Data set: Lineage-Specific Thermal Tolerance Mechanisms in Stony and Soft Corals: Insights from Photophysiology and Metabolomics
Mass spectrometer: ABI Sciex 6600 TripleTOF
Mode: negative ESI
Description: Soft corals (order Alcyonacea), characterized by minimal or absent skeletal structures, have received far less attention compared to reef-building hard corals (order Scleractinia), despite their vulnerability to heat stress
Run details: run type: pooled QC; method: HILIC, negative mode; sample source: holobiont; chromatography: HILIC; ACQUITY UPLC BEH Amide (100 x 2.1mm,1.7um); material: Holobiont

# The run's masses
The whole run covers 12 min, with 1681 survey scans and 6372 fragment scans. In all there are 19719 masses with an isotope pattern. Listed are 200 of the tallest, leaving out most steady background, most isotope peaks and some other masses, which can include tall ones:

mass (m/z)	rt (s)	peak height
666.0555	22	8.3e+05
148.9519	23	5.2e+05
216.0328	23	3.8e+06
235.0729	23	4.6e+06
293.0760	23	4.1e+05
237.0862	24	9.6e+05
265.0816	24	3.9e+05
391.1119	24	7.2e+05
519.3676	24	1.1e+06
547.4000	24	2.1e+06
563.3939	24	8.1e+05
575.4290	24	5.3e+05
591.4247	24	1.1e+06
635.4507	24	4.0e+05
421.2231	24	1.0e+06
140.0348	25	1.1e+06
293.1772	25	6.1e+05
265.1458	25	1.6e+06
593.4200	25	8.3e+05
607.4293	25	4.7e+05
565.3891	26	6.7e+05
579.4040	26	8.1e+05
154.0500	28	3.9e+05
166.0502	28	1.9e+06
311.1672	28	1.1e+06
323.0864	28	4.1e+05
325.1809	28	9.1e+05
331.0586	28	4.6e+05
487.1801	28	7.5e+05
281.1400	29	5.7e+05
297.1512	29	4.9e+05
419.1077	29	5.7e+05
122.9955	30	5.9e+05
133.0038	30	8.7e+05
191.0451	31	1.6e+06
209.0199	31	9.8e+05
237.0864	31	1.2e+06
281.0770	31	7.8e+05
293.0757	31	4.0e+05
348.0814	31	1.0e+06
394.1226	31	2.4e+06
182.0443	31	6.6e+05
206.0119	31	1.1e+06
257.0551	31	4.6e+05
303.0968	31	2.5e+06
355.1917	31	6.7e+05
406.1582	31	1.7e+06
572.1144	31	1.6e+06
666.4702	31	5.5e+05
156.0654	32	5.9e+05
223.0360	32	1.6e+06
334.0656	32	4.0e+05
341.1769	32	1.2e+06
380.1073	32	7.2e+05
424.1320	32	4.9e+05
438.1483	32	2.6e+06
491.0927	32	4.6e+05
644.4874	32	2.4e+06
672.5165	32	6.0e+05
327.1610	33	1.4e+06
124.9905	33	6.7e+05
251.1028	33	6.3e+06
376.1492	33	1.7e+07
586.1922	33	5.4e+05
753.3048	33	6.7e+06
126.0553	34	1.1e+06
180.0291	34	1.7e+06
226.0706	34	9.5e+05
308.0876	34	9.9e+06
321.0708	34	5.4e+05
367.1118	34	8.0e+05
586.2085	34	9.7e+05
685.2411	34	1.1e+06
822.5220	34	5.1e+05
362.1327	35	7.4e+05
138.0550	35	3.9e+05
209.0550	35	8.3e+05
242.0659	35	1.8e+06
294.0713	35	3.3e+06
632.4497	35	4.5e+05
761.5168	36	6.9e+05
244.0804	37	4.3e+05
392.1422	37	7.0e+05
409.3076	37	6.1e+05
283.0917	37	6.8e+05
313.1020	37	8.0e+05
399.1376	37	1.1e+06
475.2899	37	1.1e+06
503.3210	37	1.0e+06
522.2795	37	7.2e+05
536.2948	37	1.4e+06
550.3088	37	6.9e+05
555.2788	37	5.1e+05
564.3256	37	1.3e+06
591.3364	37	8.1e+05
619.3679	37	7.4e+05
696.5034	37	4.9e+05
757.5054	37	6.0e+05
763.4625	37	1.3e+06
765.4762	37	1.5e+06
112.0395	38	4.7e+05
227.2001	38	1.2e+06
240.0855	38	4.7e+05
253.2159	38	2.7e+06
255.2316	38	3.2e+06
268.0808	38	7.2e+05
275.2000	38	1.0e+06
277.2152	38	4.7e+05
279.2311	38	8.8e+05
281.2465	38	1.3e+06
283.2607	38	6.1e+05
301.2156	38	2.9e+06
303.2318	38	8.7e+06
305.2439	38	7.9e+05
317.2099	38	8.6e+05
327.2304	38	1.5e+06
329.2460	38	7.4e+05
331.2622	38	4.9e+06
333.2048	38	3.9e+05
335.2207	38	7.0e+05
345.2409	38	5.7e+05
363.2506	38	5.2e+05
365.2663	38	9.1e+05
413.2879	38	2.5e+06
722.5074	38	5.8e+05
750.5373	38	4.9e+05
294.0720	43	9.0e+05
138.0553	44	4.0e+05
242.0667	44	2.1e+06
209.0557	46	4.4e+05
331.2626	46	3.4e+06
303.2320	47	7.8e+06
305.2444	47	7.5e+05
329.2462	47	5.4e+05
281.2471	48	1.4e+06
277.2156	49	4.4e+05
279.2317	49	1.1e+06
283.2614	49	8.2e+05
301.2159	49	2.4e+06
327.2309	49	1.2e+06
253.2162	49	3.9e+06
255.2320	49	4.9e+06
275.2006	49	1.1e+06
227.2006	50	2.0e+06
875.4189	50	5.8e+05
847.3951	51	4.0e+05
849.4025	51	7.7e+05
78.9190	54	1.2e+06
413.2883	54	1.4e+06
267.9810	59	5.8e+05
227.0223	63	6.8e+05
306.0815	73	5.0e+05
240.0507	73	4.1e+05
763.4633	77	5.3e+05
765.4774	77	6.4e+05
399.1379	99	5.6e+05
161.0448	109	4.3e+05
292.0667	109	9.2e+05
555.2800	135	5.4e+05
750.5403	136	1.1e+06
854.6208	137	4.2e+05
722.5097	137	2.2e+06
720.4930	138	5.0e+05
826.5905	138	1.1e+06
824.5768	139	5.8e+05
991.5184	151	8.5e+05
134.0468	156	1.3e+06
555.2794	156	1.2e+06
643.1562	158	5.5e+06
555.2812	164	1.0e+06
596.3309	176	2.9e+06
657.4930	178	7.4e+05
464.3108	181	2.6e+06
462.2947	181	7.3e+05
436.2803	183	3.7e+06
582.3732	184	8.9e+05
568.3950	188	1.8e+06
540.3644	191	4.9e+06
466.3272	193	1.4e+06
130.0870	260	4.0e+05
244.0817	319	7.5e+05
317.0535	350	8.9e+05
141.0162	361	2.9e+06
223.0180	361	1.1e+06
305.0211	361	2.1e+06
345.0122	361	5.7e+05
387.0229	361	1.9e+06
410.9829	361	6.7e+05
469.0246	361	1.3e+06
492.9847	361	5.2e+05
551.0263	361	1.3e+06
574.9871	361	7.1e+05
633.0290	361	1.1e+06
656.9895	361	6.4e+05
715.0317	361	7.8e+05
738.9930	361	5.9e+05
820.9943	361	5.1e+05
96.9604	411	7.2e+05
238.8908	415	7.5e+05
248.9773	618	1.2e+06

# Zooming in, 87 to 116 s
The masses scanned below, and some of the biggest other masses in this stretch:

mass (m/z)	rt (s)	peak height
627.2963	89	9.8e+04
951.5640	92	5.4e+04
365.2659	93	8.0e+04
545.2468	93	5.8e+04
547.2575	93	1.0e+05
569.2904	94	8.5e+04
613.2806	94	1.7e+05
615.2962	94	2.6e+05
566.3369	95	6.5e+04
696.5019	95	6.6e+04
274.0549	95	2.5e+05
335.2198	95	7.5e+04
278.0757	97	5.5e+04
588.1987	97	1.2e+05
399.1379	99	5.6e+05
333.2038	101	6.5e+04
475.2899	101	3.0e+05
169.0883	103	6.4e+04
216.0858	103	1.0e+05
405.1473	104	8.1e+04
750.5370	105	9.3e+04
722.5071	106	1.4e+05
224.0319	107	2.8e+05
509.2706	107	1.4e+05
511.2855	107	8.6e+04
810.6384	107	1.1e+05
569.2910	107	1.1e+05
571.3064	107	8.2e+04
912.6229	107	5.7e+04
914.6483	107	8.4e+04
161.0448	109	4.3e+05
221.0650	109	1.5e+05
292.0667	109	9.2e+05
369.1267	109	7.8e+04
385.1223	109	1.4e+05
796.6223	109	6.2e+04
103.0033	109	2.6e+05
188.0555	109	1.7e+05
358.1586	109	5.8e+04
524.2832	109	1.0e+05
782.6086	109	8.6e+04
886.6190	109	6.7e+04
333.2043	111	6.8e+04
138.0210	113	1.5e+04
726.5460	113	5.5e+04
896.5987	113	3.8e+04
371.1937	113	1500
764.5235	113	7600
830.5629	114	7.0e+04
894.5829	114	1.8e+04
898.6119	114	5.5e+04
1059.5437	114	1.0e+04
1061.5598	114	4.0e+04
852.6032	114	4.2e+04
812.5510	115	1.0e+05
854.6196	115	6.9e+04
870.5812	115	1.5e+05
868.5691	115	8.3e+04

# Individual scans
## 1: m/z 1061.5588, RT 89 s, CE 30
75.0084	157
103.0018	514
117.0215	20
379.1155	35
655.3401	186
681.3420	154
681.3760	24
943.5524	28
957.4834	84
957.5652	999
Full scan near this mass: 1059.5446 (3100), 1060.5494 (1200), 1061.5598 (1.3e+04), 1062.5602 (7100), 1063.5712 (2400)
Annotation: Low-mass fragments fit 103.0018 C3H3O4-, 75.0084 C2H3O3-.

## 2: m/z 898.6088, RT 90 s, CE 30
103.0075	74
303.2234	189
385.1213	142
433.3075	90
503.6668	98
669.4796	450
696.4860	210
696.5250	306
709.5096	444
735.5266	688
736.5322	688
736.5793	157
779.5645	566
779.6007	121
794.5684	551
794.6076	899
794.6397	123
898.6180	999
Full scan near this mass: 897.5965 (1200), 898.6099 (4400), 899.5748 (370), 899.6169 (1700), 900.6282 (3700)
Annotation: Best ion formula, uncertain: C49H89NO11P-. This ion alone may not settle the call. (p = 0.65).
Fragment ions:
696.4860: C35H71NO10P-
898.6180: C49H89NO11P- (precursor)

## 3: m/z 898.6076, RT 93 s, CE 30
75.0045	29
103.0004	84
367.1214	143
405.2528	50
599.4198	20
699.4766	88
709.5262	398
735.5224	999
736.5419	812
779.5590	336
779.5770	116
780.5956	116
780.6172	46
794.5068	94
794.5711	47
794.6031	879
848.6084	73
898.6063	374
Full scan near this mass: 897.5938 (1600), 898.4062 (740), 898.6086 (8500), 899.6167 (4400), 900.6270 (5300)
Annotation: Best ion formula, uncertain: C49H89NO11P-. This ion alone may not settle the call. (p = 0.61).
Fragment ions:
699.4766: C35H72O11P-
779.5770: C42H84O10P-
794.6031: C46H85NO7P-
898.6063: C49H89NO11P- (precursor)

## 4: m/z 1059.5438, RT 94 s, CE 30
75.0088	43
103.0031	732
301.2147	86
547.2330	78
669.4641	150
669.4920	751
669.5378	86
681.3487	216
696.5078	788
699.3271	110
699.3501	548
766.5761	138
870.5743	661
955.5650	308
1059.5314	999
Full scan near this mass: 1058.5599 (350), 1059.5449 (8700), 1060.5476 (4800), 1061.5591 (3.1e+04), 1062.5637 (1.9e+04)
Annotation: Low-mass fragments fit 103.0031 C3H3O4-, 75.0088 C2H3O3-.

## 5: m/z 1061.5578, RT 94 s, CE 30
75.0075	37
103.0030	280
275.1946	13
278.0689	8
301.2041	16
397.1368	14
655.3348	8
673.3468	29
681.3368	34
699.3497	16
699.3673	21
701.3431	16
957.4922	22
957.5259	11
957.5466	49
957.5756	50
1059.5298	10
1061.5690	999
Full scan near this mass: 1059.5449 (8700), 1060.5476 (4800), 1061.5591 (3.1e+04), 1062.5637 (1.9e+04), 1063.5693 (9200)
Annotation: Low-mass fragments fit 103.0030 C3H3O4-, 75.0075 C2H3O3-.

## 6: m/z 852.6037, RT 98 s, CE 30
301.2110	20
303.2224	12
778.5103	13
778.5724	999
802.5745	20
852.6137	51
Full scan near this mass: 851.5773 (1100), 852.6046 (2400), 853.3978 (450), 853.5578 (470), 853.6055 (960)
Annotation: Best ion formula, uncertain: C48H87NO9P-. (p = 0.51).
Fragment ions:
778.5724: C45H81NO7P-
852.6137: C48H87NO9P- (precursor)

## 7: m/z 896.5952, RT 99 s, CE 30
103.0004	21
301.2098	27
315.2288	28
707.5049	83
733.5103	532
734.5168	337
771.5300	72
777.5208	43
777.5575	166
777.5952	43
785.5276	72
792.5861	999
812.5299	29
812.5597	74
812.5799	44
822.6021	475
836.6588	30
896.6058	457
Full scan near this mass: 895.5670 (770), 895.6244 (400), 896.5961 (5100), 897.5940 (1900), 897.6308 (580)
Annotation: A weak lead: HexCer 39:2;O3, C45H85NO9, [M+CF3COO]-. This ion alone may not settle the call. (p = 0.55).
Fragment ions:
822.6021: C45H83F3NO8-
896.6058: C47H85F3NO11- (precursor)

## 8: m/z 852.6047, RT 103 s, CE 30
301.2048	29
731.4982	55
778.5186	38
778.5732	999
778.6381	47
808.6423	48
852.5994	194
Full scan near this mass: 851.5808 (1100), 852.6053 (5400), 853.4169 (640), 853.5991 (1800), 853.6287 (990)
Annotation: Best ion formula, uncertain: C48H87NO9P-. This scan alone may not settle the call. (p = 0.85).
Fragment ions:
778.5732: C45H81NO7P-

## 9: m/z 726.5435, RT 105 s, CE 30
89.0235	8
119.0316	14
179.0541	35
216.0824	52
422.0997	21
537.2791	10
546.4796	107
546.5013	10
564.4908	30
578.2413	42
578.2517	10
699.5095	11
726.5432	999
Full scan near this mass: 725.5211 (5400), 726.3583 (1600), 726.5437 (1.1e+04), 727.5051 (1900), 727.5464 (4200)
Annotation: C41H76NO9-; most likely C41H77NO9 as [M-H]-. No structure assigned. (p = 0.93). Likely class: Sphingolipids.
Fragment ions:
89.0235: C3H5O3-
179.0541: C6H11O6-
216.0824: C16H10N-
546.5013: C39H64N-
726.5432: C41H76NO9- (precursor)

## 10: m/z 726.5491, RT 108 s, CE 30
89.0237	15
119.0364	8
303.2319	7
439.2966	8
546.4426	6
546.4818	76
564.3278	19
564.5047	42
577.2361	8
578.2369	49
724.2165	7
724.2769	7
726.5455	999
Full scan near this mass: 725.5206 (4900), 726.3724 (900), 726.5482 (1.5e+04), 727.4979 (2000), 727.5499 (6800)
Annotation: Likely the lipid HexCer 35:2;O3 (C41H77NO9, [M-H]-). (p = 0.79).
Fragment ions:
89.0237: C3H5O3-
119.0364: C4H7O4-
303.2319: C20H31O2-
564.5047: C35H66NO4-
726.5455: C41H76NO9- (precursor)

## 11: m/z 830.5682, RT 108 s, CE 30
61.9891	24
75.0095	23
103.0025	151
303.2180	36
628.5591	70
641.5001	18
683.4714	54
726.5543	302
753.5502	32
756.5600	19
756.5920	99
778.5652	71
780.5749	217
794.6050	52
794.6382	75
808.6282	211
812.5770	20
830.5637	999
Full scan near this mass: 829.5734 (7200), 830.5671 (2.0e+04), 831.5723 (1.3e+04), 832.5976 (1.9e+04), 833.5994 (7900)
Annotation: Low-mass fragments fit 103.0025 C3H3O4-, 75.0095 C2H3O3-.

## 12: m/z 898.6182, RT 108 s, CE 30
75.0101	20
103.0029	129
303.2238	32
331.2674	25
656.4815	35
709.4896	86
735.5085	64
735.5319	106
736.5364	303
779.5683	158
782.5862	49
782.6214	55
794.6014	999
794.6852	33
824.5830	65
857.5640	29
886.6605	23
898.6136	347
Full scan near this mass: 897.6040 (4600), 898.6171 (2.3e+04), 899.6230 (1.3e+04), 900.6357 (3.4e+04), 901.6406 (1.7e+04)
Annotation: Best ion formula, uncertain: C49H89NO11P-. This ion alone may not settle the call. (p = 0.74).
Fragment ions:
103.0029: C3H3O4-
898.6136: C49H89NO11P- (precursor)

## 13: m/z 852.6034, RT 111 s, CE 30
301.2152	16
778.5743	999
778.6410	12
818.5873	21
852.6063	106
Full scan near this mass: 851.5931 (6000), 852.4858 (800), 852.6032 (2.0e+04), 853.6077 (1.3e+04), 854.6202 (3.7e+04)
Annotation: Composition C48H87NO9P-; not identified further. This scan alone may not settle the call. (p = 0.91)

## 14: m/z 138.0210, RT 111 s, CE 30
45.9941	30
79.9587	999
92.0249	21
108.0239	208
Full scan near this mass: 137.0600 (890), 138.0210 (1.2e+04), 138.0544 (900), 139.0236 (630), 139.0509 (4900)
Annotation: [M-H]- of C3H9NO3S; best candidate, uncertain: Homotaurine, NCCCS(=O)(=O)O. (p = 0.52).
Possible structures for C3H9NO3S [M-H]- (probability):
Homotaurine, NCCCS(=O)(=O)O 0.52
N-Methyltaurine, CNCCS(=O)(=O)O 0.09
something else 0.39

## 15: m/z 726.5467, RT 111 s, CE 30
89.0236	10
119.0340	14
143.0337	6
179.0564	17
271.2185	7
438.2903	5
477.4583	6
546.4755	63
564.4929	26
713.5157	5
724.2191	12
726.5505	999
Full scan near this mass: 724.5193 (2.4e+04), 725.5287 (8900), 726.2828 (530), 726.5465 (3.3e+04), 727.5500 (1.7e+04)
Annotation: Best ion formula, uncertain: C41H76NO9-. (p = 0.90). Likely class: Sphingolipids. This scan alone may not settle the call.
Fragment ions:
89.0236: C3H5O3-
119.0340: C4H7O4-
143.0337: C6H7O4-
179.0564: C6H11O6-
438.2903: C24H40NO6-
546.4755: C31H64NO6-
564.4929: C35H66NO4-
726.5505: C41H76NO9- (precursor)

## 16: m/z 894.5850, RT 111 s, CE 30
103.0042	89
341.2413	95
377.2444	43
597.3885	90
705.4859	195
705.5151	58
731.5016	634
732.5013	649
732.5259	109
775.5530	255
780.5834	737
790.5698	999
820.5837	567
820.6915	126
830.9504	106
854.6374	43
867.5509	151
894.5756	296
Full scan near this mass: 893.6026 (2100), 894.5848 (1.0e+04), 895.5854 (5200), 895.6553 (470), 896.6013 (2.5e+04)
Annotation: Best ion formula, uncertain: C47H86NNaO11P-. This ion alone may not settle the call. (p = 0.66).
Fragment ions:
103.0042: C3H3O4-
894.5756: C47H86NNaO11P- (precursor)

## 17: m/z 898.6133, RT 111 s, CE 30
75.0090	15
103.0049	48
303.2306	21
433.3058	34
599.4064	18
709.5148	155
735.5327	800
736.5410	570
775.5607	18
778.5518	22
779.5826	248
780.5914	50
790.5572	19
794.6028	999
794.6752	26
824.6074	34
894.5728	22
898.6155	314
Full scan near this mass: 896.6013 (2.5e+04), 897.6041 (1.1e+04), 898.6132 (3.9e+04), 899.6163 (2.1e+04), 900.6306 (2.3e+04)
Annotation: Best ion formula, uncertain: C49H89NO11P-. This ion alone may not settle the call. (p = 0.75).
Fragment ions:
103.0049: C3H3O4-
709.5148: C41H74O7P-
779.5826: C42H84O10P-
794.6028: C46H85NO7P-
898.6155: C49H89NO11P- (precursor)

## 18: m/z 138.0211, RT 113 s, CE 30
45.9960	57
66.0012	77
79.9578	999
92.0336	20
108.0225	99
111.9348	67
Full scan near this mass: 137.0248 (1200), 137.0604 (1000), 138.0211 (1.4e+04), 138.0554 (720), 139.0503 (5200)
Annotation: [M-H]- of C3H9NO3S; best candidate, uncertain: Homotaurine, NCCCS(=O)(=O)O. (p = 0.51).
Possible structures for C3H9NO3S [M-H]- (probability):
Homotaurine, NCCCS(=O)(=O)O 0.51
N-Methyltaurine, CNCCS(=O)(=O)O 0.09
something else 0.40

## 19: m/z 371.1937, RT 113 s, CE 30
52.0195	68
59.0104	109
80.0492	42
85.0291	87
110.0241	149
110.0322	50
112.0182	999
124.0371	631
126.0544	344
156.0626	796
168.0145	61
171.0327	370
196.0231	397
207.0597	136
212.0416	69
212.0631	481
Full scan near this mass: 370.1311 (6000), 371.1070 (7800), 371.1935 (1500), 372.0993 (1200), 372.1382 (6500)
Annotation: Best ion formula, uncertain: C20H32ClO4-. This ion alone may not settle the call. Much of the strong signal is not assigned to this ion. The spectrum may be mixed.

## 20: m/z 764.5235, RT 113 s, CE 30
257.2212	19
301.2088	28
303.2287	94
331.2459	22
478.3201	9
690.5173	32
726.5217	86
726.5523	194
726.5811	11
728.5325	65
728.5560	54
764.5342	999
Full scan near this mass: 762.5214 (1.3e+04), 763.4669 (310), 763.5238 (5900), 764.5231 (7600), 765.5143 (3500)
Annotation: Best ion formula, uncertain: C43H75NO8P-.

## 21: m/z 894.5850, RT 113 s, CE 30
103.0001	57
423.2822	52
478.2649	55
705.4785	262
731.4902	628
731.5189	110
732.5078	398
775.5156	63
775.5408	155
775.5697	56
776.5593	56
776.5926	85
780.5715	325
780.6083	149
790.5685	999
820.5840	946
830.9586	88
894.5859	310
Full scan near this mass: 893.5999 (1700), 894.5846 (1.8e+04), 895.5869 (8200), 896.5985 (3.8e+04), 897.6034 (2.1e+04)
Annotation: Best ion formula, uncertain: C47H86NNaO11P-. This ion alone may not settle the call. (p = 0.68)

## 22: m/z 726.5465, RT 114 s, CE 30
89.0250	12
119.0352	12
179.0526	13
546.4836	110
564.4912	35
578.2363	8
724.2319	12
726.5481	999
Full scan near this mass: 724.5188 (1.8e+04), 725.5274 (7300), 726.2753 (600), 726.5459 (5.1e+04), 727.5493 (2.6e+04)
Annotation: [M-H]- of HexCer 35:2;O3, C41H77NO9. (p = 0.92).
Fragment ions:
89.0250: C3H5O3-
119.0352: C4H7O4-
546.4836: C35H64NO3-
726.5481: C41H76NO9- (precursor)

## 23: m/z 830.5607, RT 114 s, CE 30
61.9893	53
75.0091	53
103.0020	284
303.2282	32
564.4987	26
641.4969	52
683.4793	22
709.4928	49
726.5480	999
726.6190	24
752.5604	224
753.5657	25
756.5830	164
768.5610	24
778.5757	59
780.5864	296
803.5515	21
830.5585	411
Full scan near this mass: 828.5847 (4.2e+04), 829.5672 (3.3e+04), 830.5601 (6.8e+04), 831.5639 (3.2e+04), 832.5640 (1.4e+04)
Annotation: Low-mass fragments fit 103.0020 C3H3O4-, 75.0091 C2H3O3-.

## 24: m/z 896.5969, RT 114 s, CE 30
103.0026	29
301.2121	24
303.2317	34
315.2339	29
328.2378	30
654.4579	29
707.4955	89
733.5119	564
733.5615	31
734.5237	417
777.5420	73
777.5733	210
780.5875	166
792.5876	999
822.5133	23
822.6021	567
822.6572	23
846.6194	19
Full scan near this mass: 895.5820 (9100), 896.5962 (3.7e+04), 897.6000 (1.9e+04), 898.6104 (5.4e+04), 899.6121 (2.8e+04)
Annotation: Best ion formula, uncertain: C49H87NO11P-. This ion alone may not settle the call. (p = 0.70).
Fragment ions:
777.5733: C46H82O7P-
780.5875: C45H83NO7P-
792.5876: C46H83NO7P-
822.6021: C47H85NO8P-

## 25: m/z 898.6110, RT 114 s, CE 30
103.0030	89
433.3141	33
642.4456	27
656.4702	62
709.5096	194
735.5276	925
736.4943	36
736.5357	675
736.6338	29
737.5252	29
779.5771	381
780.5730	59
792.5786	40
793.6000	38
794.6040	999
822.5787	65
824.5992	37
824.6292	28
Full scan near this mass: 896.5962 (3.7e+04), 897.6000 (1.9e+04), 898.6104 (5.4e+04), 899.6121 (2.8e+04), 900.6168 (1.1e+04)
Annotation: Best ion formula, uncertain: C49H89NO11P-. This ion alone may not settle the call. (p = 0.62).
Fragment ions:
103.0030: C3H3O4-
779.5771: C42H84O10P-
794.6040: C46H85NO7P-

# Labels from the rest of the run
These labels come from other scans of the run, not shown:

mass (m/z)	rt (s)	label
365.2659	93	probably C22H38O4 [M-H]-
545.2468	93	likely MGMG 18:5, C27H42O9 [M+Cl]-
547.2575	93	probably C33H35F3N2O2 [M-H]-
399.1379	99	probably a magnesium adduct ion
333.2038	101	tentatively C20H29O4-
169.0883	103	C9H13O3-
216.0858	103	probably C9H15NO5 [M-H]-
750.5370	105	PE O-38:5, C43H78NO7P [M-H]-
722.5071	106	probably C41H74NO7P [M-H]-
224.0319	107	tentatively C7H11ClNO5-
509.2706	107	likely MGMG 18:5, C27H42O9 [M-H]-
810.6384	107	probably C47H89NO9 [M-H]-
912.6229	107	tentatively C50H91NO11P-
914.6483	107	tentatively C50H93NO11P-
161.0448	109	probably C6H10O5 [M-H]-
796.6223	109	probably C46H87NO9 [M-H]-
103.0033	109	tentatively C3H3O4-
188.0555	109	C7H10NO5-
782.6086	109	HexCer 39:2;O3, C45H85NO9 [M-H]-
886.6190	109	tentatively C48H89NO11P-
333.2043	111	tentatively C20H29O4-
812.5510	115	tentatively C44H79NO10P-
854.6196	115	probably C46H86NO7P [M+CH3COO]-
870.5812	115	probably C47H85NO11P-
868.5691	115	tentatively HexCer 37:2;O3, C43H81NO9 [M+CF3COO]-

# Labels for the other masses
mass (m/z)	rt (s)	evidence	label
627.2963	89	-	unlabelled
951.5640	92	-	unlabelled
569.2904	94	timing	probably [M+CH3COO]- of the molecule that gives 545.2468 (likely MGMG 18:5)
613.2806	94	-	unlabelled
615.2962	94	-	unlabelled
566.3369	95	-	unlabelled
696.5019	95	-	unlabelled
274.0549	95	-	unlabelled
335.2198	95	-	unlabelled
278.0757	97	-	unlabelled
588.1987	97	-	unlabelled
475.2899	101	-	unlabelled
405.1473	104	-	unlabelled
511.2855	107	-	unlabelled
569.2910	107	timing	probably [M+CH3COO]- of the molecule that gives 509.2706 (likely MGMG 18:5)
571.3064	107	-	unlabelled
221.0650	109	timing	probably [M+CH3COO]- of the molecule that gives 161.0448 (C6H10O5)
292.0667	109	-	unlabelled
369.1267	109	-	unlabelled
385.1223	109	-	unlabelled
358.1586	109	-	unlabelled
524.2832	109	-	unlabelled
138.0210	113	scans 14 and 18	tentatively Homotaurine, C3H9NO3S [M-H]-
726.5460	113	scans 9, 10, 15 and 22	likely HexCer 35:2;O3, C41H77NO9 [M-H]-
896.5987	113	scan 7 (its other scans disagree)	tentatively HexCer 39:2;O3, C45H85NO9 [M+CF3COO]-
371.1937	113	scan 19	tentatively C20H32ClO4- (the spectrum may be mixed)
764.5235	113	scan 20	tentatively C43H75NO8P-
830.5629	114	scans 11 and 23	unlabelled
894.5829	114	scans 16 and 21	tentatively C47H86NNaO11P-
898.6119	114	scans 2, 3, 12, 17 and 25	tentatively C49H89NO11P-
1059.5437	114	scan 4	unlabelled
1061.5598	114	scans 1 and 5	unlabelled
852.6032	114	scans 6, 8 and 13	tentatively C48H87NO9P-

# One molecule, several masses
- At 93 s, 2 masses probably come from one molecule, likely MGMG 18:5 (C27H42O9): 545.2468 [M+Cl]- and 569.2904 [M+CH3COO]-.
- At 107 s, 2 masses probably come from one molecule, likely MGMG 18:5 (C27H42O9): 509.2706 [M-H]- and 569.2910 [M+CH3COO]-.
- At 109 s, 2 masses probably come from one molecule, C6H10O5: 161.0448 [M-H]- and 221.0650 [M+CH3COO]-.